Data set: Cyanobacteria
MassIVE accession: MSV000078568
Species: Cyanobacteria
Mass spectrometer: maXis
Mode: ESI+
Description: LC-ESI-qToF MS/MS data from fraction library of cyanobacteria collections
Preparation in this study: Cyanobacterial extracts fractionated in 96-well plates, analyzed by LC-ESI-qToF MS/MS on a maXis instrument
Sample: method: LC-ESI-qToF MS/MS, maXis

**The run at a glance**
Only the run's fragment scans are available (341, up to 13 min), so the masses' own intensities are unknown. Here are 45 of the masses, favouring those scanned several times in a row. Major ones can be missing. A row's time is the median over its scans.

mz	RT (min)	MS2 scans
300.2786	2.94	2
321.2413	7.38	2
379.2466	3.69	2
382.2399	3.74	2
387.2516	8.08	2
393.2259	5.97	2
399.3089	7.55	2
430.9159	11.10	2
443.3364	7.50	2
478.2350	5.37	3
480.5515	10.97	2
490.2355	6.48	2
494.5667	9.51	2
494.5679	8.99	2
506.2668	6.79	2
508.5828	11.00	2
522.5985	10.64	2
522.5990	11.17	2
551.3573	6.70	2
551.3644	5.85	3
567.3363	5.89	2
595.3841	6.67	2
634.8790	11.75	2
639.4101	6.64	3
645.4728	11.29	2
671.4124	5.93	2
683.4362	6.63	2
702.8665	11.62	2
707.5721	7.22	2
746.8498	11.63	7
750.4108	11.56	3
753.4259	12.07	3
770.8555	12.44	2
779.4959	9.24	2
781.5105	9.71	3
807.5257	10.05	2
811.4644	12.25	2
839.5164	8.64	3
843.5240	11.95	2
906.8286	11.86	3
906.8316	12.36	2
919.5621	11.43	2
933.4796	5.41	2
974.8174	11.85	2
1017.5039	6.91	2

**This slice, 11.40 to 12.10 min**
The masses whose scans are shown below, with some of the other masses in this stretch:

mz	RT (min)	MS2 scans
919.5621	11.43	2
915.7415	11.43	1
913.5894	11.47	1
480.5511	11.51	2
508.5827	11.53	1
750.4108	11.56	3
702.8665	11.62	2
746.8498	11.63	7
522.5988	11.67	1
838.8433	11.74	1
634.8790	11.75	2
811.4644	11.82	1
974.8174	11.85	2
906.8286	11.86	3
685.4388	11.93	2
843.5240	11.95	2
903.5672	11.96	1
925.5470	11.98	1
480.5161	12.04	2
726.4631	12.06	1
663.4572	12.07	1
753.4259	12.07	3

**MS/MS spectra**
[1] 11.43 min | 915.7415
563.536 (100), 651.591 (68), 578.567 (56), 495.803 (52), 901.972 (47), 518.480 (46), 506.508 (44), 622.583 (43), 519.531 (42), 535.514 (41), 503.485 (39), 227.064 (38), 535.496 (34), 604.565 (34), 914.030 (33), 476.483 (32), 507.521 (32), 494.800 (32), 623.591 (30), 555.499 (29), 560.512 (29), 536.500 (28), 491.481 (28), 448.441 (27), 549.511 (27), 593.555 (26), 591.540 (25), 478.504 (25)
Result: Best ion formula, uncertain: C58H100NaO6+. This scan alone may not settle the call. Estimated probability 0.74.
Peaks: m/z 535.514 C35H67O3+; m/z 555.499 C34H67O5+; m/z 593.555 C38H73O4+; m/z 623.591 C40H79O4+

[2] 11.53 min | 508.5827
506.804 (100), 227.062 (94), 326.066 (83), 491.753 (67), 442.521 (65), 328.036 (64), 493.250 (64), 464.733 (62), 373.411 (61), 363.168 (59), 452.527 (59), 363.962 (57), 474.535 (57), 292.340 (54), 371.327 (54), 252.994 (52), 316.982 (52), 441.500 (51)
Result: Ion formula C35H74N+; adduct and structure open. This scan alone may not settle the call.

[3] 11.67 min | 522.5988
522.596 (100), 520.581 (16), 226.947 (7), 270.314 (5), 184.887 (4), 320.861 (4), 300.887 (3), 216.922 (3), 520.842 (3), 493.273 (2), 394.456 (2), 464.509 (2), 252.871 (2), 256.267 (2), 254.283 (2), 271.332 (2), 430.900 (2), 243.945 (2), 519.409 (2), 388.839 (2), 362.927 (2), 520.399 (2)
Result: Best ion formula, uncertain: C36H76N+. This scan alone may not settle the call.

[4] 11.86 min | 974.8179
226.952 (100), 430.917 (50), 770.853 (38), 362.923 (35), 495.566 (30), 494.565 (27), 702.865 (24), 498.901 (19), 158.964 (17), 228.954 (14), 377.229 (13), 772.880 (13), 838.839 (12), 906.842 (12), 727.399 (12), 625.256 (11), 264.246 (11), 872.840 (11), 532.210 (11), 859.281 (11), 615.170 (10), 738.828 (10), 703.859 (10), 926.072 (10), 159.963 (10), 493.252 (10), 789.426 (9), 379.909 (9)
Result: Best ion formula, uncertain: C63H108NO6+. Some main peaks are unassigned, so the spectrum may be mixed.

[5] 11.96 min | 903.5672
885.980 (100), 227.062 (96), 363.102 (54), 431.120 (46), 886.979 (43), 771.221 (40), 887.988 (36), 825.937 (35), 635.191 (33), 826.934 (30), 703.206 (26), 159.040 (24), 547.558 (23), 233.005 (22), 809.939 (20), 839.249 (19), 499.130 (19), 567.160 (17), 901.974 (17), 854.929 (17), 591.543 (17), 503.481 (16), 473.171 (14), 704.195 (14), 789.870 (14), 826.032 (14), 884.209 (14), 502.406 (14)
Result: Best ion formula, uncertain: C55H75N4O7+. This scan alone may not settle the call. Some main peaks are unassigned, so the spectrum may be mixed.

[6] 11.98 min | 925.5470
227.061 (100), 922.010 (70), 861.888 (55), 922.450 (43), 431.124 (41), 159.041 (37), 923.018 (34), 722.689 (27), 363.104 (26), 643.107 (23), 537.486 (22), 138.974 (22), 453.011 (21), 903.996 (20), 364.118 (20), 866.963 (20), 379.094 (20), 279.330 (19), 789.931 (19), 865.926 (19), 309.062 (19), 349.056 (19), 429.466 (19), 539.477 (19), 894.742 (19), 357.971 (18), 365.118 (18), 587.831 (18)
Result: Best ion formula, uncertain: C55H74N4NaO7+. Another ion of the same compound would help confirm this.

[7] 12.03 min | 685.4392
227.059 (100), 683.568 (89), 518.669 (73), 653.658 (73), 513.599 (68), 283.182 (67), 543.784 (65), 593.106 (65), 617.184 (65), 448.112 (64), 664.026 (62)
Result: Best ion formula, uncertain: C42H63NaO4P+. Another ion of the same compound would help confirm this.

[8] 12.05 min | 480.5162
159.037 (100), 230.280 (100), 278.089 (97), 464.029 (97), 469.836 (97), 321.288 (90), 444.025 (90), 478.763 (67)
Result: Best ion formula, uncertain: C32H66NO+. This scan alone may not settle the call.

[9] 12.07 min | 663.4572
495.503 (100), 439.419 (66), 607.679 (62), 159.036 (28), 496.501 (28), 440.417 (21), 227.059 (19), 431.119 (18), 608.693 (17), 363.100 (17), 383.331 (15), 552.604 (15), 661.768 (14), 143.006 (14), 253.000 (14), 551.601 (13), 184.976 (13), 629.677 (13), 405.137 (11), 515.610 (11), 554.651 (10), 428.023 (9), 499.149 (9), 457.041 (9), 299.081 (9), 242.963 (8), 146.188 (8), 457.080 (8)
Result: Ion formula C42H64O4P+; adduct and structure open. This scan alone may not settle the call. Some main peaks are unassigned, so the spectrum may be mixed.

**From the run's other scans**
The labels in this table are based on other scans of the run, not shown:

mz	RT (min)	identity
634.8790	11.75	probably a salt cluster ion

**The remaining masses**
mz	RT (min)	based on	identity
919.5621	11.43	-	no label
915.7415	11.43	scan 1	tentatively C58H100NaO6+
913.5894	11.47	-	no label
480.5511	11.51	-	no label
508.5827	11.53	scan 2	probably C35H74N+
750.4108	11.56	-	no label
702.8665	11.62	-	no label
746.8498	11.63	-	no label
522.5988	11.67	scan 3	tentatively C36H76N+
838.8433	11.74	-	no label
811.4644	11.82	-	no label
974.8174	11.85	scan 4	tentatively C63H108NO6+ (the spectrum may be mixed)
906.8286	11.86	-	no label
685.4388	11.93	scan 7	tentatively C42H63NaO4P+
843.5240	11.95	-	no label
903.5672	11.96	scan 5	tentatively C55H75N4O7+ (the spectrum may be mixed)
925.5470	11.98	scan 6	tentatively C55H74N4NaO7+
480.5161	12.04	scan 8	tentatively C32H66NO+
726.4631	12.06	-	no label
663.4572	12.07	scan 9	probably C42H64O4P+ (the spectrum may be mixed)
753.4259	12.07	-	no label